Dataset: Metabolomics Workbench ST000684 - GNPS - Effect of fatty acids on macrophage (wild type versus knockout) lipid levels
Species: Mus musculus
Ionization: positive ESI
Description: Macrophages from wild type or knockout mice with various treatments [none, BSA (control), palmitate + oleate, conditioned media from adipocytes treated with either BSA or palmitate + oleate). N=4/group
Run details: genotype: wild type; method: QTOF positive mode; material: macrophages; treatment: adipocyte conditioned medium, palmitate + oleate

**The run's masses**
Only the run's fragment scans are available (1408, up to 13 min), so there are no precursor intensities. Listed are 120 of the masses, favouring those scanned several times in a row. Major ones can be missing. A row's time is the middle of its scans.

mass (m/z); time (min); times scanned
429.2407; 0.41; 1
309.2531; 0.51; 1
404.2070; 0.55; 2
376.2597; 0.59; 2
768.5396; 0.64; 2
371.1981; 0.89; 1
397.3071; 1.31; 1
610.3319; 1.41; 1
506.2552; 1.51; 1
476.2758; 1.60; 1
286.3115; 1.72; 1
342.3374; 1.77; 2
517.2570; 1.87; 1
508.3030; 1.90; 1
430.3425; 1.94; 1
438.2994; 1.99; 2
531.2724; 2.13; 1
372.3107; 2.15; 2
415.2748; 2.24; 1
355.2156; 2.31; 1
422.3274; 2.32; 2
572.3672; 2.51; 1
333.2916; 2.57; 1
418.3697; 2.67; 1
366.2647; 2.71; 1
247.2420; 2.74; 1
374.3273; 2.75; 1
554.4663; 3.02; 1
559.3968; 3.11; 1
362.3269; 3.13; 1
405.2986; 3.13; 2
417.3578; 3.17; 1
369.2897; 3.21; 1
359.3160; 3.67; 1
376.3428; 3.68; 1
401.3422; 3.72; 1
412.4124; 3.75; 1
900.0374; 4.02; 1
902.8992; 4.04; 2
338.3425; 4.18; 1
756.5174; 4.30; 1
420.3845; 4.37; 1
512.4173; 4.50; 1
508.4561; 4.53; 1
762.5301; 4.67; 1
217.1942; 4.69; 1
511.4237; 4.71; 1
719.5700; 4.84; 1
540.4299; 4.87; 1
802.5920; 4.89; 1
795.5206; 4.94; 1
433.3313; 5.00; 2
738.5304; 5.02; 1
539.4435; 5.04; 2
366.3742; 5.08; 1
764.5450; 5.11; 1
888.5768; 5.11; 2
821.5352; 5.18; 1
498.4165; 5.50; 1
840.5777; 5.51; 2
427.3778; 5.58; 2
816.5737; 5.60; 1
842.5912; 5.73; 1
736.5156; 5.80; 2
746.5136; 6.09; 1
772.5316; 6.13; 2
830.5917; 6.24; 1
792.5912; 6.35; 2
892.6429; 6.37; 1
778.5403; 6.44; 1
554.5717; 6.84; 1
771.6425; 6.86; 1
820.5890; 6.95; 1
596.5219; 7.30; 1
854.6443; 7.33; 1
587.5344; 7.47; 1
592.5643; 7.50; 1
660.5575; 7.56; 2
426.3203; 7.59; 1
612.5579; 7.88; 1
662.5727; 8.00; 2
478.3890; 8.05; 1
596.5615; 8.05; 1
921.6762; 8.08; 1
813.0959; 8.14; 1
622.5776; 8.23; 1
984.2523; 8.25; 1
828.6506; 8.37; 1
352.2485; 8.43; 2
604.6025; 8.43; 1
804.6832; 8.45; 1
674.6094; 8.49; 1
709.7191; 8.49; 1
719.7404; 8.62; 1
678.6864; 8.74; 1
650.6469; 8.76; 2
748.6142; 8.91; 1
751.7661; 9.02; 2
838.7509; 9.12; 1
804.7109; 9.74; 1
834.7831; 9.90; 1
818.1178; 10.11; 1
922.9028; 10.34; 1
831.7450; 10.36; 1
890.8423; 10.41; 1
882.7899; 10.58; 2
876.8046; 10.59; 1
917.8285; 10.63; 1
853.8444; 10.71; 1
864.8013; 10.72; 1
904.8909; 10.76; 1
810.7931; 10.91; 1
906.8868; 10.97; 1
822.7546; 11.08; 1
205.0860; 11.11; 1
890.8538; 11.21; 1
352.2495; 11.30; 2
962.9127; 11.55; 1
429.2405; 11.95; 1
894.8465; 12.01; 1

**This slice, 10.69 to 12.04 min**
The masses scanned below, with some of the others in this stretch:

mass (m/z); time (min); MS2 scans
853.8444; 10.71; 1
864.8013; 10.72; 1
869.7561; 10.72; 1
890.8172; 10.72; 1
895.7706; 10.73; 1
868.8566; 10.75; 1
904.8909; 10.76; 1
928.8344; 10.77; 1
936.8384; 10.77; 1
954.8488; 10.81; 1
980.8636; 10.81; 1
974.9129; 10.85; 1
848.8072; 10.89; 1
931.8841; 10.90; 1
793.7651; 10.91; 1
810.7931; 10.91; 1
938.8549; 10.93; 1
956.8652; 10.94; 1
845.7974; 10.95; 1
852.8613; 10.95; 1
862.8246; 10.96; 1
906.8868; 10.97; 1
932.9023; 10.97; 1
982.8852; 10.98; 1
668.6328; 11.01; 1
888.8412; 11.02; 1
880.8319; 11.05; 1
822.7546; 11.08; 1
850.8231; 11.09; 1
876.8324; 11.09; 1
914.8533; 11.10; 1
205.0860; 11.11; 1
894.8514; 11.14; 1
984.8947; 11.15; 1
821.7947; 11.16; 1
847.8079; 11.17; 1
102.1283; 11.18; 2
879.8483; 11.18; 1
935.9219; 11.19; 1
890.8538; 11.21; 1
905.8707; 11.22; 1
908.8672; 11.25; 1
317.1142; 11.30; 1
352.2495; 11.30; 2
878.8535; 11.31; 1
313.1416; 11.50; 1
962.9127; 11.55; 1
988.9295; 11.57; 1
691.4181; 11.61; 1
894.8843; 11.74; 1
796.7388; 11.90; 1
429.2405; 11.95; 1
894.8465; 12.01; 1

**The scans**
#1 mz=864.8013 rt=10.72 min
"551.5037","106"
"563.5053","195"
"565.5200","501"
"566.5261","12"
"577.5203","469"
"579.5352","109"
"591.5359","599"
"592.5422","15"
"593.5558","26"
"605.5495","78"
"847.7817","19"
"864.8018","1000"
[M+NH4]+ of TG 51:1, C54H102O6 (rule-based lipid annotation).
Peaks: m/z 551.5037 C35H67O4+; m/z 563.5053 C36H67O4+; m/z 565.5200 C36H69O4+; m/z 577.5203 C37H69O4+; m/z 579.5352 C37H71O4+; m/z 591.5359 C38H71O4+; m/z 605.5495 C39H73O4+; m/z 864.8018 C54H106NO6+ precursor

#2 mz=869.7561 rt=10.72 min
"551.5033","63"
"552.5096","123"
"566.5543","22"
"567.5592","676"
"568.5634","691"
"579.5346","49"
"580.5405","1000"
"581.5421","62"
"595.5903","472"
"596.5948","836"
Comes out with scan 1, and together they fit one molecule, C54H102O6, as [M+NH4]+ there and [M+Na]+ here. So this ion is probably C54H102NaO6+.

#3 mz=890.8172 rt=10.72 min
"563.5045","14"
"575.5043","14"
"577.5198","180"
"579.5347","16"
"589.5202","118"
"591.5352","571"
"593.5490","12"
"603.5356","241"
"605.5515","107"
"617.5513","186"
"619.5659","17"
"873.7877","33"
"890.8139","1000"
triacylglycerol; TG 53:2; C56H104O6; [M+NH4]+. Only the total of carbons and double bonds is known.
Peaks: m/z 577.5198 C37H69O4+; m/z 589.5202 C38H69O4+; m/z 591.5352 C38H71O4+; m/z 603.5356 C39H71O4+; m/z 605.5515 C39H73O4+; m/z 617.5513 C40H73O4+; m/z 873.7877 C56H105O6+ (loss of NH3); m/z 890.8139 C56H108NO6+ precursor

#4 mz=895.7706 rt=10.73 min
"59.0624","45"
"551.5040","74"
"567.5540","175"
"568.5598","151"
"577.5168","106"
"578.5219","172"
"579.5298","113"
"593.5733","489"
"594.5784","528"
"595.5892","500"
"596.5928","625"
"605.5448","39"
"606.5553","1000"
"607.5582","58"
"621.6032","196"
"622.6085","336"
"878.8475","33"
Elutes with scan 3, and the two masses fit one molecule, C56H104O6, as [M+NH4]+ there and [M+Na]+ here. The ion is then C56H104NaO6+.

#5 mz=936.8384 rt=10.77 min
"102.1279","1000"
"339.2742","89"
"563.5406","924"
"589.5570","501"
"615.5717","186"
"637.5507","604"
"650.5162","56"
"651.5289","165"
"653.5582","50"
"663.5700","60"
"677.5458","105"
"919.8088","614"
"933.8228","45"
Best ion formula, uncertain: C61H110NO5+. (p = 0.54).
Peaks: m/z 563.5406 C37H71O3+; m/z 589.5570 C39H73O3+; m/z 615.5717 C41H75O3+; m/z 663.5700 C45H75O3+; m/z 919.8088 C61H107O5+ (loss of NH3)

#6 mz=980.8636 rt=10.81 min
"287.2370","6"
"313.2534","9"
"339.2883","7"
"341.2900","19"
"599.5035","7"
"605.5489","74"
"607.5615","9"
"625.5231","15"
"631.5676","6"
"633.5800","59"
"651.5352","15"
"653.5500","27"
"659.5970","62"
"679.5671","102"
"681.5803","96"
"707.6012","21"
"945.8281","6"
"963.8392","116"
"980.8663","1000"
Level 3: TG 60:6 | C63H110O6 | [M+NH4]+. Sum composition; the individual chains are not resolved.
Peaks: m/z 287.2370 C20H31O+; m/z 313.2534 C22H33O+; m/z 339.2883 C21H39O3+; m/z 599.5035 C39H67O4+; m/z 605.5489 C39H73O4+; m/z 631.5676 C41H75O4+; m/z 633.5800 C41H77O4+; m/z 651.5352 C43H71O4+; m/z 653.5500 C43H73O4+; m/z 659.5970 C43H79O4+; m/z 679.5671 C45H75O4+; m/z 681.5803 C45H77O4+; m/z 707.6012 C47H79O4+; m/z 945.8281 C63H109O5+ (loss of H2O + NH3); m/z 963.8392 C63H111O6+ (loss of NH3); m/z 980.8663 C63H114NO6+ precursor

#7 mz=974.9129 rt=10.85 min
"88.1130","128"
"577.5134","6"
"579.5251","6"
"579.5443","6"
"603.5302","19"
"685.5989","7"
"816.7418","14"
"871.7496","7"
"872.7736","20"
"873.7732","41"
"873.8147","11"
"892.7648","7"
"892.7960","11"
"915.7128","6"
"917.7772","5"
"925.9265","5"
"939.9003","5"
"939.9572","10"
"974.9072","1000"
Best ion formula, uncertain: C62H120NO6+. (p = 0.89). Likely class: Glycerolipids. A better scan would help confirm this.
Peaks: m/z 816.7418 C52H98NO5+ (loss of C10H22O); m/z 974.9072 C62H120NO6+ precursor

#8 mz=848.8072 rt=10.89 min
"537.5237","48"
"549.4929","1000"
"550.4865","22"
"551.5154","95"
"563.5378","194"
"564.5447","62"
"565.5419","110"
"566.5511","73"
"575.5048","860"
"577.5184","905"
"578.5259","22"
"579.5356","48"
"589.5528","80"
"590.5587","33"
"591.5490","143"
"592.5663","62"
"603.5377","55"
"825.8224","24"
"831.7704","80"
Best ion formula, uncertain: C54H106NO5+. A better scan would help confirm this.

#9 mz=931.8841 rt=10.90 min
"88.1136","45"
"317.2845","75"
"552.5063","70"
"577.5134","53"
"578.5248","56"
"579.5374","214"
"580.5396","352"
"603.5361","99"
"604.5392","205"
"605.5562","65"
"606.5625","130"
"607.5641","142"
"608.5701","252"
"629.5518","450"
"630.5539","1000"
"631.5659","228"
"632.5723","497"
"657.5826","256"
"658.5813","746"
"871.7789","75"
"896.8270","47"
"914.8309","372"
Best ion formula, uncertain: C59H115N2O5+. This ion alone may not settle the call.

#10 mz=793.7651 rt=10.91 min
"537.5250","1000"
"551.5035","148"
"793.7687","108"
Likely formula C51H100O5 ([M+H]+, ion C51H101O5+). (p = 0.72). Likely class: Glycerolipids.
Peaks: m/z 537.5250 C35H69O3+; m/z 551.5035 C35H67O4+; m/z 793.7687 C51H101O5+ precursor

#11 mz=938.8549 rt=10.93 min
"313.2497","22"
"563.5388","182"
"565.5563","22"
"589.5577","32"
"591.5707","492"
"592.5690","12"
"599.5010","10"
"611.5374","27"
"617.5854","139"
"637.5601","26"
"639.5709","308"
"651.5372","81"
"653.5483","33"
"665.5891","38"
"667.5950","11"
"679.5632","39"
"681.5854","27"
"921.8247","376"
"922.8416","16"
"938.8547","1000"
Likely formula C61H108O5 ([M+NH4]+, ion C61H112NO5+). (p = 0.99). Likely class: Glycerolipids.
Peaks: m/z 563.5388 C37H71O3+; m/z 565.5563 C37H73O3+; m/z 591.5707 C39H75O3+; m/z 611.5374 C41H71O3+; m/z 617.5854 C41H77O3+; m/z 639.5709 C43H75O3+; m/z 653.5483 C43H73O4+; m/z 665.5891 C45H77O3+; m/z 681.5854 C45H77O4+; m/z 921.8247 C61H109O5+ (loss of NH3); m/z 938.8547 C61H112NO5+ precursor

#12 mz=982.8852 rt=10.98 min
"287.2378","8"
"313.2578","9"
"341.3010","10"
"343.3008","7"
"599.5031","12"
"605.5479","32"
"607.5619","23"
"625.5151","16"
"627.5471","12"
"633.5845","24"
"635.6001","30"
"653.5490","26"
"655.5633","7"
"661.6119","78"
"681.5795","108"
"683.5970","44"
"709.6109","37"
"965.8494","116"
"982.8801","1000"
Ion formula C63H116NO6+; adduct and structure open. (p = 0.98). Likely class: Glycerolipids.
Peaks: m/z 287.2378 C20H31O+; m/z 343.3008 C24H39O+; m/z 599.5031 C39H67O4+; m/z 605.5479 C39H73O4+; m/z 653.5490 C43H73O4+; m/z 655.5633 C43H75O4+; m/z 661.6119 C43H81O4+; m/z 681.5795 C45H77O4+; m/z 683.5970 C45H79O4+; m/z 709.6109 C47H81O4+; m/z 965.8494 C63H113O6+ (loss of NH3); m/z 982.8801 C63H116NO6+ precursor

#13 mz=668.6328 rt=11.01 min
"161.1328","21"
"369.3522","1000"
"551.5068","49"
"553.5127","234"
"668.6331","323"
cholesteryl ester; CE 18:1; C45H78O2; [M+NH4]+. The chain is known only by its carbons and double bonds.
Peaks: m/z 369.3522 C27H45+; m/z 668.6331 C45H82NO2+ precursor

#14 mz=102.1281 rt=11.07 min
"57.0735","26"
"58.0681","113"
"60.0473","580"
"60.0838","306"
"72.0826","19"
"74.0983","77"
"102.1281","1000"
Best ion formula, uncertain: C6H16N+. Possibly formed in the source.

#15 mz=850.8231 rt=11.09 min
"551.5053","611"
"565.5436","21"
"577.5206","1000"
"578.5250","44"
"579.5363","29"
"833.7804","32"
Best ion formula, uncertain: C54H108NO5+.

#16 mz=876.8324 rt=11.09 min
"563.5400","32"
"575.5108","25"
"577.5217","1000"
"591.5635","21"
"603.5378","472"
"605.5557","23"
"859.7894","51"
Likely formula C56H106O5 ([M+NH4]+, ion C56H110NO5+). (p = 0.90). Likely class: Glycerolipids.
Peaks: m/z 577.5217 C37H69O4+

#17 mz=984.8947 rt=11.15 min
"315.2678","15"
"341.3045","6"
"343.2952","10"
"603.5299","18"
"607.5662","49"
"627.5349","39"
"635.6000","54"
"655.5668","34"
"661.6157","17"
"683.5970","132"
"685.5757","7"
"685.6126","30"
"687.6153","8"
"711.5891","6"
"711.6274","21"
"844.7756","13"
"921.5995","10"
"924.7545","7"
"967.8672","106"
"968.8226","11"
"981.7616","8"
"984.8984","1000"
Ion formula C63H118NO6+; adduct and structure open. (p = 0.97). Likely class: Glycerolipids.
Peaks: m/z 315.2678 C22H35O+; m/z 341.3045 C21H41O3+; m/z 607.5662 C39H75O4+; m/z 627.5349 C41H71O4+; m/z 655.5668 C43H75O4+; m/z 661.6157 C43H81O4+; m/z 683.5970 C45H79O4+; m/z 685.5757 C44H77O5+; m/z 685.6126 C45H81O4+; m/z 711.6274 C47H83O4+; m/z 844.7756 C54H102NO5+ (loss of C9H16O); m/z 967.8672 C63H115O6+ (loss of NH3); m/z 984.8984 C63H118NO6+ precursor

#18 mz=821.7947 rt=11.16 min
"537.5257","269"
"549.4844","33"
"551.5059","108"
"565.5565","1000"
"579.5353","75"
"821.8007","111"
Best ion formula, uncertain: C53H105O5+.
Peaks: m/z 537.5257 C35H69O3+; m/z 551.5059 C35H67O4+; m/z 565.5565 C37H73O3+; m/z 579.5353 C37H71O4+; m/z 821.8007 C53H105O5+ precursor

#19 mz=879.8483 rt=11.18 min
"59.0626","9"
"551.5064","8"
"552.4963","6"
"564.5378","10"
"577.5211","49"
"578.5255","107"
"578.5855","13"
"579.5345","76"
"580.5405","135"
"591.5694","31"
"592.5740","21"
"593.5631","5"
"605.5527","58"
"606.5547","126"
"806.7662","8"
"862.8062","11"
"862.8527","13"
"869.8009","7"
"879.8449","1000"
Ion formula C55H111N2O5+; adduct and structure open. This ion alone may not settle the call. (p = 0.94).
Peaks: m/z 551.5064 C35H67O4+; m/z 552.4963 C34H66NO4+; m/z 564.5378 C36H70NO3+; m/z 578.5855 C38H76NO2+; m/z 579.5345 C37H71O4+; m/z 591.5694 C39H75O3+; m/z 879.8449 C55H111N2O5+ precursor

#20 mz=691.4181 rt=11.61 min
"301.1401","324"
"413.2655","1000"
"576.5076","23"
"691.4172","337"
Ion formula C40H60NaO8+; adduct and structure open. (p = 0.93).
Peaks: m/z 301.1401 C16H22NaO4+; m/z 413.2655 C24H38NaO4+; m/z 691.4172 C40H60NaO8+ precursor

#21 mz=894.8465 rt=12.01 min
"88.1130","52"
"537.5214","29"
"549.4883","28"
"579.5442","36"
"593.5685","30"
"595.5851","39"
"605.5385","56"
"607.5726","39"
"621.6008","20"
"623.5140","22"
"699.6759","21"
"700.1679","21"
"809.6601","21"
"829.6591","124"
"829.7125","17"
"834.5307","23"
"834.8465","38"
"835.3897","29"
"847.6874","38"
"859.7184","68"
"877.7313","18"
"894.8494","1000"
Best ion formula, uncertain: C56H112NO6+.

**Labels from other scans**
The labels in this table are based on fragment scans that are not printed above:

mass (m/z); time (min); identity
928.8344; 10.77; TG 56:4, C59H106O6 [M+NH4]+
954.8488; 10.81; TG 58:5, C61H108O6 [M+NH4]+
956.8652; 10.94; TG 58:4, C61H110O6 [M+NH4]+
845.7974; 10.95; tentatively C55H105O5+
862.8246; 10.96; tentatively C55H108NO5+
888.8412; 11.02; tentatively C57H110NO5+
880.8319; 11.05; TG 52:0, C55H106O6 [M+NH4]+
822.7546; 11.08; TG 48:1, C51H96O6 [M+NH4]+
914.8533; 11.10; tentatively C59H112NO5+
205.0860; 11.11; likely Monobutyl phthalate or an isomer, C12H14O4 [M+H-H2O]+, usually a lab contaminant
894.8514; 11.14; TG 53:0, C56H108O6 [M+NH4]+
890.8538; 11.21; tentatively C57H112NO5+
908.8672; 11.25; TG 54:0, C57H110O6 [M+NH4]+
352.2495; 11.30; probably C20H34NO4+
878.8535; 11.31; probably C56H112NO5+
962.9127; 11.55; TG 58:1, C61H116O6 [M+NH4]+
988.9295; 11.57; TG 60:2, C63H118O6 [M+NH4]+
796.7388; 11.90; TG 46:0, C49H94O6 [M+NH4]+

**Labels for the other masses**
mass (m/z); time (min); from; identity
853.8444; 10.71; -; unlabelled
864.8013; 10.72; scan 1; TG 51:1, C54H102O6 [M+NH4]+
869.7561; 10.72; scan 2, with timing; probably [M+Na]+ of the molecule that gives 864.8013 (TG 51:1)
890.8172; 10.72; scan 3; TG 53:2, C56H104O6 [M+NH4]+
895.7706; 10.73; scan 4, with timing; probably [M+Na]+ of the molecule that gives 890.8172 (TG 53:2)
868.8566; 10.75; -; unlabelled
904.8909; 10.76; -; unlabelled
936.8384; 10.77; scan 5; tentatively C61H110NO5+
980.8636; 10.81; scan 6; TG 60:6, C63H110O6 [M+NH4]+
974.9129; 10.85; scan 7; tentatively C62H120NO6+
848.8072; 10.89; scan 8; tentatively C54H106NO5+
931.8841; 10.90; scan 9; tentatively C59H115N2O5+
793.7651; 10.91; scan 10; probably C51H100O5 [M+H]+
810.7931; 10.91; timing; probably [M+NH4]+ of the molecule that gives 793.7651 (C51H100O5)
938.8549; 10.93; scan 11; probably C61H108O5 [M+NH4]+
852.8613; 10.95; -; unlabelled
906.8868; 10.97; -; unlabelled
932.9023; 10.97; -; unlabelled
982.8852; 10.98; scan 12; C63H116NO6+
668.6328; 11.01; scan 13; CE 18:1, C45H78O2 [M+NH4]+
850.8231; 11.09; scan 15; tentatively C54H108NO5+
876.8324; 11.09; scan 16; probably C56H106O5 [M+NH4]+
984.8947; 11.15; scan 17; C63H118NO6+
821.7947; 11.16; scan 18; tentatively C53H105O5+
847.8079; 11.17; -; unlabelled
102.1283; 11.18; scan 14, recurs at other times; tentatively C6H16N+ (perhaps background, or a peak's tail)
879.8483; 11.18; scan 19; probably C55H111N2O5+
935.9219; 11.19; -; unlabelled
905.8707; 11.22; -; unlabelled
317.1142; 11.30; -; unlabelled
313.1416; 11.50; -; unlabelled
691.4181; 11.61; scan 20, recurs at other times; C40H60NaO8+ (perhaps background, or a peak's tail)
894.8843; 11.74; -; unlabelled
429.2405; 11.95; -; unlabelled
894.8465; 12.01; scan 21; tentatively C56H112NO6+

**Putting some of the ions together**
- At 10.72 min, 2 masses probably come from one molecule, TG 51:1 (C54H102O6): 864.8013 [M+NH4]+ and 869.7561 [M+Na]+.
- At 10.72 min, 2 masses probably come from one molecule, TG 53:2 (C56H104O6): 890.8172 [M+NH4]+ and 895.7706 [M+Na]+.
- At 10.91 min, 2 masses probably come from one molecule, C51H100O5: 793.7651 [M+H]+ and 810.7931 [M+NH4]+.